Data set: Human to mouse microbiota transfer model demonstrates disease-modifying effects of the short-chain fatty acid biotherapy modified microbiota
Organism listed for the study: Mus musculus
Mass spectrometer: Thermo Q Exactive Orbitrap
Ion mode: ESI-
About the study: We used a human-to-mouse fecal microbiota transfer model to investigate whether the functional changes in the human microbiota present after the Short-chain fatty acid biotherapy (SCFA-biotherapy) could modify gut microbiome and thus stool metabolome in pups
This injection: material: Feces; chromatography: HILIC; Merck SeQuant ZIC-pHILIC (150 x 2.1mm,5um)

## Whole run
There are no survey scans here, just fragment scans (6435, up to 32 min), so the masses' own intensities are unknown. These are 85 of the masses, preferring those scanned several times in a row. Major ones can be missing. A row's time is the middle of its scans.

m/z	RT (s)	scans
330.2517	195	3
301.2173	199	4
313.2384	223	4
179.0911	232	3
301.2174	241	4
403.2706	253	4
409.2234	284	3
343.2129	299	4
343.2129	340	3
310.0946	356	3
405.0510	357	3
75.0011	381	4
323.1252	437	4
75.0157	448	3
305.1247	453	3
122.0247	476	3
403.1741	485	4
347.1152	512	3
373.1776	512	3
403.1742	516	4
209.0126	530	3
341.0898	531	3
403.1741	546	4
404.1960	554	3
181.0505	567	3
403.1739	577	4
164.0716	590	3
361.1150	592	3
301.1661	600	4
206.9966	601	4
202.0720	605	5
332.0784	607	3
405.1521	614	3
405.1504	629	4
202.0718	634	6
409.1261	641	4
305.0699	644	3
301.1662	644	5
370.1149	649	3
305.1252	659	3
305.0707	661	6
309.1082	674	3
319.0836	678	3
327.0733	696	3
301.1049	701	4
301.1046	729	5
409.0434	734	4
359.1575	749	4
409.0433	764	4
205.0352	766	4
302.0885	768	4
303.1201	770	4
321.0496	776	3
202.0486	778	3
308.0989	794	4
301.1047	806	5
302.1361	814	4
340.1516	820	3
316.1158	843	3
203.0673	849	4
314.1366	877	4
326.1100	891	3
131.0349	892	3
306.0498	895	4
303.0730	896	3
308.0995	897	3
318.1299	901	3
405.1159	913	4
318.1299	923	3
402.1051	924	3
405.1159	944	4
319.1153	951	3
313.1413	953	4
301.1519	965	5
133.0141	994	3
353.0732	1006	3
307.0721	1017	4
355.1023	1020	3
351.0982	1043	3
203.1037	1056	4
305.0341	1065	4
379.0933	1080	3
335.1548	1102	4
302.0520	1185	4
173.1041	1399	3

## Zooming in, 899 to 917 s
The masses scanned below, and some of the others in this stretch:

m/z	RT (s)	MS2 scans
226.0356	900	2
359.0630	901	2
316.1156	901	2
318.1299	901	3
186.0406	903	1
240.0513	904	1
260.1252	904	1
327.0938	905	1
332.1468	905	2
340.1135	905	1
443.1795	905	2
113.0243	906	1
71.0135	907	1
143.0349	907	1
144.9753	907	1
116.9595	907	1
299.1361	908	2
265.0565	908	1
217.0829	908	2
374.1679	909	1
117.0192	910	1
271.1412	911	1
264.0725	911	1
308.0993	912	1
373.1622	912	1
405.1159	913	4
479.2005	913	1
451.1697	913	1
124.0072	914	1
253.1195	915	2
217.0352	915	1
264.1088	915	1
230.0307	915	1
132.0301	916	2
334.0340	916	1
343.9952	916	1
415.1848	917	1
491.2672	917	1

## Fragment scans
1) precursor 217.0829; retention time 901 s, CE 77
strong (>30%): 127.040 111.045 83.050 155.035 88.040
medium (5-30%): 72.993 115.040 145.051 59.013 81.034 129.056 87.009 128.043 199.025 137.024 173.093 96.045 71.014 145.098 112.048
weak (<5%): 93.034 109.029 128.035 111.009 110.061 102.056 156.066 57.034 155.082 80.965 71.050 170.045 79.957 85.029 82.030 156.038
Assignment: Ion C8H13N2O5-, likely [M-H]- of C8H14N2O5; structure open. (p = 0.99).
Annotated peaks:
  m/z 59.013 C2H3O2- (loss of C6H10N2O3)
  m/z 71.014 C3H3O2- (loss of C5H10N2O3)
  m/z 72.993 C2HO3- (loss of C6H12N2O2)
  m/z 81.034 C5H5O- (loss of C3H8N2O4)
  m/z 83.050 C5H7O- (loss of C3H6N2O4)
  m/z 87.009 C3H3O3- (loss of C5H10N2O2)
  m/z 88.040 C3H6NO2- (loss of C5H7NO3)
  m/z 93.034 C6H5O- (loss of C2H8N2O4)
  m/z 96.045 C5H6NO- (loss of C3H7NO4)
  m/z 102.056 C4H8NO2- (loss of C4H5NO3)
  m/z 109.029 C6H5O2- (loss of C2H8N2O3)
  m/z 110.061 C6H8NO- (loss of C2H5NO4)
  m/z 111.009 C5H3O3- (loss of C3H10N2O2)
  m/z 111.045 C6H7O2- (loss of C2H6N2O3)
  m/z 115.040 C5H7O3- (loss of C3H6N2O2)
  m/z 127.040 C6H7O3- (loss of C2H6N2O2)
  m/z 128.035 C5H6NO3- (loss of C3H7NO2)
  m/z 129.056 C6H9O3- (loss of C2H4N2O2)
  m/z 137.024 C7H5O3-
  m/z 145.051 C6H9O4- (loss of C2H4N2O)
  m/z 145.098 C6H13N2O2- (loss of C2O3)
  m/z 155.035 C7H7O4- (loss of CH6N2O)
  m/z 173.093 C7H13N2O3- (loss of CO2)

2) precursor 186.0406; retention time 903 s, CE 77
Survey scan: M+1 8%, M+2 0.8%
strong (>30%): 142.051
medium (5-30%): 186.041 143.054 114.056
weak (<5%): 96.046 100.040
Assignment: Ion C7H8NO5-, likely [M-H]- of C7H9NO5; structure open. (p = 0.95). Likely class: Carboxylic acids and derivatives.
Annotated peaks:
  m/z 114.056 C5H8NO2- (loss of C2O3)
  m/z 142.051 C6H8NO3- (loss of CO2)
  m/z 186.041 precursor
Candidates for C7H9NO5 [M-H]-, with the chance of each:
  6-oxopiperidine-2,4-dicarboxylic acid, O=C1CC(C(=O)O)CC(C(=O)O)N1 0.18
  6-oxopiperidine-2,3-dicarboxylic acid, O=C1CCC(C(=O)O)C(C(=O)O)N1 0.07
  O=C(O)C(=O)C1CNC(C(=O)O)C1 (in silico) 0.04
  something else 0.71

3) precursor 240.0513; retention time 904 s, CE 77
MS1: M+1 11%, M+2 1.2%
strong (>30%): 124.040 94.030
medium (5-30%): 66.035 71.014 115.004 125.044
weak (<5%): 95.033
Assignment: Ion C10H10NO6-, likely [M-H]- of C10H11NO6; structure open. (p = 0.98).
Annotated peaks:
  m/z 66.035 C4H4N- (loss of C6H6O6)
  m/z 71.014 C3H3O2- (loss of C7H7NO4)
  m/z 94.030 C5H4NO- (loss of C5H6O5)
  m/z 115.004 C4H3O4- (loss of C6H7NO2)
  m/z 124.040 C6H6NO2- (loss of C4H4O4)
Candidates for C10H11NO6 [M-H]-, with the chance of each:
  O=Cc1ccc(CO)n1C(CC(=O)O)C(=O)O (in silico) 0.16
  O=C(O)CC(C(=O)O)n1cccc1C(=O)CO (in silico) 0.03
  something else 0.81

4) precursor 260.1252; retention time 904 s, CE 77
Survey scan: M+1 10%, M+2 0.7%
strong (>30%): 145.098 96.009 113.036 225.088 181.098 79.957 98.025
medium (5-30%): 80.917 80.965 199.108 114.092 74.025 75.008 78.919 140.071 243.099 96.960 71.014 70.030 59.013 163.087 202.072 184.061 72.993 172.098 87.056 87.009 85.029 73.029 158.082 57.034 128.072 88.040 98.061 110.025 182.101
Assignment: Tentative composition C10H18N3O5-. (p = 0.79).
Annotated peaks:
  m/z 57.034 C3H5O-
  m/z 59.013 C2H3O2-
  m/z 70.030 C3H4NO- (loss of C7H14N2O4)
  m/z 71.014 C3H3O2- (loss of C7H15N3O3)
  m/z 72.993 C2HO3- (loss of C8H17N3O2)
  m/z 73.029 C3H5O2- (loss of C7H13N3O3)
  m/z 74.025 C2H4NO2- (loss of C8H14N2O3)
  m/z 75.008 C2H3O3- (loss of C8H15N3O2)
  m/z 85.029 C4H5O2- (loss of C6H13N3O3)
  m/z 87.009 C3H3O3- (loss of C7H15N3O2)
  m/z 87.056 C3H7N2O- (loss of C7H11NO4)
  m/z 88.040 C3H6NO2- (loss of C7H12N2O3)
  m/z 96.009 C4H2NO2- (loss of C6H16N2O3)
  m/z 98.025 C4H4NO2- (loss of C6H14N2O3)
  m/z 98.061 C5H8NO- (loss of C5H10N2O4)
  m/z 110.025 C5H4NO2- (loss of C5H14N2O3)
  m/z 113.036 C4H5N2O2- (loss of C6H13NO3)
  m/z 114.092 C6H12NO- (loss of C4H6N2O4)
  m/z 128.072 C6H10NO2- (loss of C4H8N2O3)
  m/z 140.071 C7H10NO2- (loss of C3H8N2O3)
  m/z 145.098 C6H13N2O2- (loss of C4H5NO3)
  m/z 158.082 C7H12NO3- (loss of C3H6N2O2)
  m/z 163.087 C9H11N2O-
  m/z 172.098 C8H14NO3- (loss of C2H4N2O2)
  m/z 181.098 C9H13N2O2- (loss of CH5NO3)
  m/z 184.061 C8H10NO4- (loss of C2H8N2O)
  m/z 199.108 C9H15N2O3- (loss of CH3NO2)
  m/z 202.072 C8H12NO5- (loss of C2H6N2)
  m/z 225.088 C10H13N2O4- (loss of H2O + NH3)
  m/z 243.099 C10H15N2O5- (loss of NH3)
Candidates for C10H19N3O5 [M-H]-, with the chance of each:
  Alpha-Aspartyl-lysine, NCCCCC(NC(=O)C(N)CC(=O)O)C(=O)O 0.21
  N6-beta-Aspartyllysine, NC(CCCCNC(=O)CC(N)C(=O)O)C(=O)O 0.05
  Aspartylysine, NCCCCC(NC(=O)CC(N)C(=O)O)C(=O)O 0.04
  COC(=O)CC(N)C(=O)NC(CCCN)C(=O)O (in silico) 0.03
  something else 0.67

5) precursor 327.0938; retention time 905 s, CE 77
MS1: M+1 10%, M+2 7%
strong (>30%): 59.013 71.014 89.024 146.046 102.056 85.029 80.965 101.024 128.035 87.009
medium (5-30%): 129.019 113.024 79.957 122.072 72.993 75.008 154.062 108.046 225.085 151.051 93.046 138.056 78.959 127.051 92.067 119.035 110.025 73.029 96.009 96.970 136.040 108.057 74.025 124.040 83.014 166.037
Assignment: Tentative composition C11H19O11-. (p = 0.88).
Annotated peaks:
  m/z 59.013 C2H3O2-
  m/z 71.014 C3H3O2-
  m/z 72.993 C2HO3-
  m/z 73.029 C3H5O2-
  m/z 75.008 C2H3O3-
  m/z 83.014 C4H3O2-
  m/z 85.029 C4H5O2-
  m/z 87.009 C3H3O3-
  m/z 89.024 C3H5O3-
  m/z 101.024 C4H5O3-
  m/z 113.024 C5H5O3-
  m/z 119.035 C4H7O4-
  m/z 129.019 C5H5O4- (loss of C6H14O7)

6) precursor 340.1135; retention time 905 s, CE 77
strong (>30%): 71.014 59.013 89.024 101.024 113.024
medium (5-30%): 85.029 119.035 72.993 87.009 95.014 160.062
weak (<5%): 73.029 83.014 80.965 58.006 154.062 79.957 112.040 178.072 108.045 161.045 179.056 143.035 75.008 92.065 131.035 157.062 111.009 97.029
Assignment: Small ions: 160.062 C6H10NO4-, 119.035 C4H7O4-, 113.024 C5H5O3-, 101.024 C4H5O3-, 95.014 C5H3O2-, 89.024 C3H5O3-, 87.009 C3H3O3-, 85.029 C4H5O2-, 72.993 C2HO3-, 71.014 C3H3O2-, 59.013 C2H3O2-. Tentative formulas, best first: C14H18N3O7- 0.11. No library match. The spectrum may be mixed.

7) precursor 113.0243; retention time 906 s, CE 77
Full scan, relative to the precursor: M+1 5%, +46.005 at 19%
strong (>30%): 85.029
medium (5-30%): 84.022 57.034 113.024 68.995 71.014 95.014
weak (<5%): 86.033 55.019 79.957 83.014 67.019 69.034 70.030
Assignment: The ion is C5H5O3-. (p = 1.00).
Annotated peaks:
  m/z 55.019 C3H3O- (loss of C2H2O2)
  m/z 57.034 C3H5O- (loss of C2O2)
  m/z 71.014 C3H3O2- (loss of C2H2O)
  m/z 83.014 C4H3O2- (loss of CH2O)
  m/z 85.029 C4H5O2- (loss of CO)
  m/z 95.014 C5H3O2- (loss of H2O)
  m/z 113.024 precursor

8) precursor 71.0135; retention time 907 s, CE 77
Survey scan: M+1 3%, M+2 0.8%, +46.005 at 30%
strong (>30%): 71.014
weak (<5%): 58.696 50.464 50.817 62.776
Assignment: Tentative composition C3H3O2-. May be an in-source fragment.

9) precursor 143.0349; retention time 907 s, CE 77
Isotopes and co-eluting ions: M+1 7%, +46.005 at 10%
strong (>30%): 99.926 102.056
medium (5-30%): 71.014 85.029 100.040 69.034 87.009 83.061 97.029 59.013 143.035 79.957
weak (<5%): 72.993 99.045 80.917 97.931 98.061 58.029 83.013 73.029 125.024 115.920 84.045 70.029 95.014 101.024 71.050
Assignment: The ion is C6H7O4-. Much of the strong signal is not assigned to this ion.

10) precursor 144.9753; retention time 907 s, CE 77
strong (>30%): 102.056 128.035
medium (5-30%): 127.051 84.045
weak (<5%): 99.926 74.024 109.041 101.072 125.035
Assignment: Formula: undetermined. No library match. The spectrum may be mixed.

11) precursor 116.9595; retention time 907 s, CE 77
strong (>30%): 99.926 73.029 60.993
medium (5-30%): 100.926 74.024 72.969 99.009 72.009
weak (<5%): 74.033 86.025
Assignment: Reads as inorganic or metal-containing ion. (p = 0.80) The spectrum may be mixed.

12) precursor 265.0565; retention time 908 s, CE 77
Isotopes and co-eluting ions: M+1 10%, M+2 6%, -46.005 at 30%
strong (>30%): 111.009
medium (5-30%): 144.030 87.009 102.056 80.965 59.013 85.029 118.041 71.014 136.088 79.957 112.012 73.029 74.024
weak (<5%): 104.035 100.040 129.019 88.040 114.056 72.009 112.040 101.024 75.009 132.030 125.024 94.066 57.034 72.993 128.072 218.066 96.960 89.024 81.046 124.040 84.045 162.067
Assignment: The ion is C9H13O9-. (p = 0.92).
Annotated peaks:
  m/z 59.013 C2H3O2-
  m/z 71.014 C3H3O2- (loss of C6H10O7)
  m/z 73.029 C3H5O2- (loss of C6H8O7)
  m/z 85.029 C4H5O2- (loss of C5H8O7)
  m/z 87.009 C3H3O3- (loss of C6H10O6)
  m/z 111.009 C5H3O3- (loss of C4H10O6)
  m/z 129.019 C5H5O4- (loss of C4H8O5)

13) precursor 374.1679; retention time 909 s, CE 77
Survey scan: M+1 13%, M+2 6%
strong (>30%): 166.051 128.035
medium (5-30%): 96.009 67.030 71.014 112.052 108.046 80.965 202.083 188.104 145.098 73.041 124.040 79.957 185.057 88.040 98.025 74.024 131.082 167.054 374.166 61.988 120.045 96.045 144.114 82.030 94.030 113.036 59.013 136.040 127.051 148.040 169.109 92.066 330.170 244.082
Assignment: Small ions: 169.109 C7H13N4O-, 145.098 C6H13N2O2-, 144.114 C6H14N3O-, 131.082 C5H11N2O2-, 128.035 C5H6NO3-, 127.051 C5H7N2O2-, 124.040 C6H6NO2-, 113.036 C4H5N2O2-, 112.052 C4H6N3O-, 108.046 C6H6NO-, 98.025 C4H4NO2-, 96.045 C5H6NO-, 96.009 C4H2NO2-, 94.030 C5H4NO-, 88.040 C3H6NO2-, 82.030 C4H4NO-, 74.024 C2H4NO2-, 73.041 C2H5N2O-, 71.014 C3H3O2-, 67.030 C3H3N2-, 59.013 C2H3O2-. Formula: undetermined. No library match.

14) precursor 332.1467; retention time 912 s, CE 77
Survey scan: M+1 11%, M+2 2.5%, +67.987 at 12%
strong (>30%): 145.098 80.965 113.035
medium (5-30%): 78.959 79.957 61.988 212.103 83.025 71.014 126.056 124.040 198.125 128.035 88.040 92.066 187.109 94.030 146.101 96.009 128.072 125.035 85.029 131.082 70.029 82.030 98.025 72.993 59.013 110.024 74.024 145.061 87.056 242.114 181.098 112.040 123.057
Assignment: Small ions: 145.098 C6H13N2O2-, 145.061 C5H9N2O3-, 131.082 C5H11N2O2-, 128.072 C6H10NO2-, 128.035 C5H6NO3-, 126.056 C6H8NO2-, 125.035 C5H5N2O2-, 124.040 C6H6NO2-, 123.057 C6H7N2O-, 113.035 C4H5N2O2-, 112.040 C5H6NO2-, 110.024 C5H4NO2-, 98.025 C4H4NO2-, 96.009 C4H2NO2-, 94.030 C5H4NO-, 88.040 C3H6NO2-, 87.056 C3H7N2O-, 85.029 C4H5O2-, 83.025 C3H3N2O-, 82.030 C4H4NO-, 74.024 C2H4NO2-, 72.993 C2HO3-, 71.014 C3H3O2-, 70.029 C3H4NO-, 59.013 C2H3O2-. Formula: undetermined. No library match.

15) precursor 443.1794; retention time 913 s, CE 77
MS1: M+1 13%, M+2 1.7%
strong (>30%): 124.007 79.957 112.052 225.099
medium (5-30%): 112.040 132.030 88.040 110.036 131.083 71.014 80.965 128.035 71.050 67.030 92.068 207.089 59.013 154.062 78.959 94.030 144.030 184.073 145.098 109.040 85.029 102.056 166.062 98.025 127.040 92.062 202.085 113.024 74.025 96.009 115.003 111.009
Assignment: Small ions: 154.062 C6H8N3O2-, 145.098 C6H13N2O2-, 144.030 C5H6NO4-, 131.083 C5H11N2O2-, 128.035 C5H6NO3-, 127.040 C6H7O3-, 115.003 C4H3O4-, 113.024 C5H5O3-, 112.052 C4H6N3O-, 112.040 C5H6NO2-, 111.009 C5H3O3-, 109.040 C5H5N2O-, 102.056 C4H8NO2-, 98.025 C4H4NO2-, 96.009 C4H2NO2-, 94.030 C5H4NO-, 88.040 C3H6NO2-, 85.029 C4H5O2-, 74.025 C2H4NO2-, 71.050 C4H7O-, 71.014 C3H3O2-, 67.030 C3H3N2-, 59.013 C2H3O2-. Tentative formulas, best first: C19H31N4O4S2- 0.09. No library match.

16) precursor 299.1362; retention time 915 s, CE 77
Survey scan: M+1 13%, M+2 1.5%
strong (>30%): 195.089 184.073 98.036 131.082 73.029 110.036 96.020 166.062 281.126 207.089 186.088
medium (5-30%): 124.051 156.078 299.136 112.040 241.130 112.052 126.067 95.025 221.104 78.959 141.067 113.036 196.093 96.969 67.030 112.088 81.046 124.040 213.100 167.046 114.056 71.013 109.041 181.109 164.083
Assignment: Tentative composition C12H19N4O5-. (p = 0.81).
Annotated peaks:
  m/z 67.030 C3H3N2-
  m/z 71.013 C3H3O2-
  m/z 73.029 C3H5O2-
  m/z 81.046 C4H5N2-
  m/z 95.025 C4H3N2O-
  m/z 96.020 C3H2N3O-
  m/z 98.036 C3H4N3O-
  m/z 109.041 C5H5N2O- (loss of C7H14N2O4)
  m/z 110.036 C4H4N3O- (loss of C8H15NO4)
  m/z 112.052 C4H6N3O- (loss of C8H13NO4)
  m/z 112.088 C5H10N3- (loss of C7H9NO5)
  m/z 113.036 C4H5N2O2- (loss of C8H14N2O3)
  m/z 114.056 C5H8NO2- (loss of C7H11N3O3)
  m/z 124.040 C6H6NO2- (loss of C6H13N3O3)
  m/z 124.051 C5H6N3O- (loss of C7H13NO4)
  m/z 126.067 C5H8N3O- (loss of C7H11NO4)
  m/z 131.082 C5H11N2O2- (loss of C7H8N2O3)
  m/z 141.067 C6H9N2O2- (loss of C6H10N2O3)
  m/z 156.078 C6H10N3O2- (loss of C6H9NO3)
  m/z 164.083 C8H10N3O- (loss of C4H9NO4)
  m/z 166.062 C7H8N3O2- (loss of C5H11NO3)
  m/z 167.046 C7H7N2O3- (loss of C5H12N2O2)
  m/z 181.109 C8H13N4O- (loss of C4H6O4)
  m/z 184.073 C7H10N3O3- (loss of C5H9NO2)
  m/z 186.088 C7H12N3O3- (loss of C5H7NO2)
  m/z 195.089 C8H11N4O2- (loss of C4H8O3)
  m/z 207.089 C9H11N4O2- (loss of C3H8O3)
  m/z 213.100 C8H13N4O3- (loss of C4H6O2)
  m/z 221.104 C10H13N4O2- (loss of C2H6O3)
  m/z 241.130 C10H17N4O3- (loss of C2H2O2)
  m/z 281.126 C12H17N4O4- (loss of H2O)
  m/z 299.136 precursor

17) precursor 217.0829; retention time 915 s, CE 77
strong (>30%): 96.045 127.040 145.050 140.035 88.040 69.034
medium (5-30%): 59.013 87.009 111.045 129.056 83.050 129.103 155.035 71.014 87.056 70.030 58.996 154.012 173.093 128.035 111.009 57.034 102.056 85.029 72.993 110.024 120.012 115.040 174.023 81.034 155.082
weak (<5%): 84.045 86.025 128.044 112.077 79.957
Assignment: Ion C8H13N2O5-, likely [M-H]- of C8H14N2O5; structure open. (p = 0.97).
Annotated peaks:
  m/z 57.034 C3H5O- (loss of C5H8N2O4)
  m/z 59.013 C2H3O2- (loss of C6H10N2O3)
  m/z 69.034 C4H5O- (loss of C4H8N2O4)
  m/z 70.030 C3H4NO- (loss of C5H9NO4)
  m/z 71.014 C3H3O2- (loss of C5H10N2O3)
  m/z 72.993 C2HO3- (loss of C6H12N2O2)
  m/z 81.034 C5H5O- (loss of C3H8N2O4)
  m/z 83.050 C5H7O- (loss of C3H6N2O4)
  m/z 84.045 C4H6NO- (loss of C4H7NO4)
  m/z 85.029 C4H5O2- (loss of C4H8N2O3)
  m/z 86.025 C3H4NO2- (loss of C5H9NO3)
  m/z 87.009 C3H3O3- (loss of C5H10N2O2)
  m/z 87.056 C3H7N2O- (loss of C5H6O4)
  m/z 88.040 C3H6NO2- (loss of C5H7NO3)
  m/z 96.045 C5H6NO- (loss of C3H7NO4)
  m/z 102.056 C4H8NO2- (loss of C4H5NO3)
  m/z 110.024 C5H4NO2- (loss of C3H9NO3)
  m/z 111.009 C5H3O3- (loss of C3H10N2O2)
  m/z 111.045 C6H7O2- (loss of C2H6N2O3)
  m/z 115.040 C5H7O3- (loss of C3H6N2O2)
  m/z 127.040 C6H7O3- (loss of C2H6N2O2)
  m/z 128.035 C5H6NO3- (loss of C3H7NO2)
  m/z 129.056 C6H9O3- (loss of C2H4N2O2)
  m/z 129.103 C6H13N2O- (loss of C2O4)
  m/z 140.035 C6H6NO3- (loss of C2H7NO2)
  m/z 145.050 C6H9O4- (loss of C2H4N2O)
  m/z 155.035 C7H7O4- (loss of CH6N2O)
  m/z 155.082 C7H11N2O2- (loss of CH2O3)
  m/z 173.093 C7H13N2O3- (loss of CO2)

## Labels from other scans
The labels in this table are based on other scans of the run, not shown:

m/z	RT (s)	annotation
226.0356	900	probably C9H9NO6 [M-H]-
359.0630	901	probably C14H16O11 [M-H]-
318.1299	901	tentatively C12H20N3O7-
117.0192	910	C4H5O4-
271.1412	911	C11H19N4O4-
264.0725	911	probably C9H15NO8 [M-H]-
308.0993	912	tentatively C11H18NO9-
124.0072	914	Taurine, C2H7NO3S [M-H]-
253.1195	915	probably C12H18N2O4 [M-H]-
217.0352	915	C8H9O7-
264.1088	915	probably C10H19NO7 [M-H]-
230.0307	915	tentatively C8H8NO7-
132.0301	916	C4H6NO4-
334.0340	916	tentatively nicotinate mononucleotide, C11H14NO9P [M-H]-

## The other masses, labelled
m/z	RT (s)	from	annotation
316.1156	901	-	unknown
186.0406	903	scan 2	probably C7H9NO5 [M-H]-
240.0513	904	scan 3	probably C10H11NO6 [M-H]-
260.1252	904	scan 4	tentatively C10H18N3O5-
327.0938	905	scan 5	tentatively C11H19O11-
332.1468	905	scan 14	unknown
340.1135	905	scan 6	unknown
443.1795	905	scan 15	unknown
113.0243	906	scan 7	C5H5O3-
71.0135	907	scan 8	tentatively C3H3O2-
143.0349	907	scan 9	probably C6H7O4- (the spectrum may be mixed)
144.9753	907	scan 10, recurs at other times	unknown (perhaps background, or a peak's tail)
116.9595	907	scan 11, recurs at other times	probably an inorganic or metal-containing ion (perhaps background, or a peak's tail)
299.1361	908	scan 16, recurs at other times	tentatively C12H19N4O5- (perhaps background, or a peak's tail)
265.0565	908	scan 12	C9H13O9-
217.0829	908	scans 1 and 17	probably C8H14N2O5 [M-H]-
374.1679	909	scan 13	unknown
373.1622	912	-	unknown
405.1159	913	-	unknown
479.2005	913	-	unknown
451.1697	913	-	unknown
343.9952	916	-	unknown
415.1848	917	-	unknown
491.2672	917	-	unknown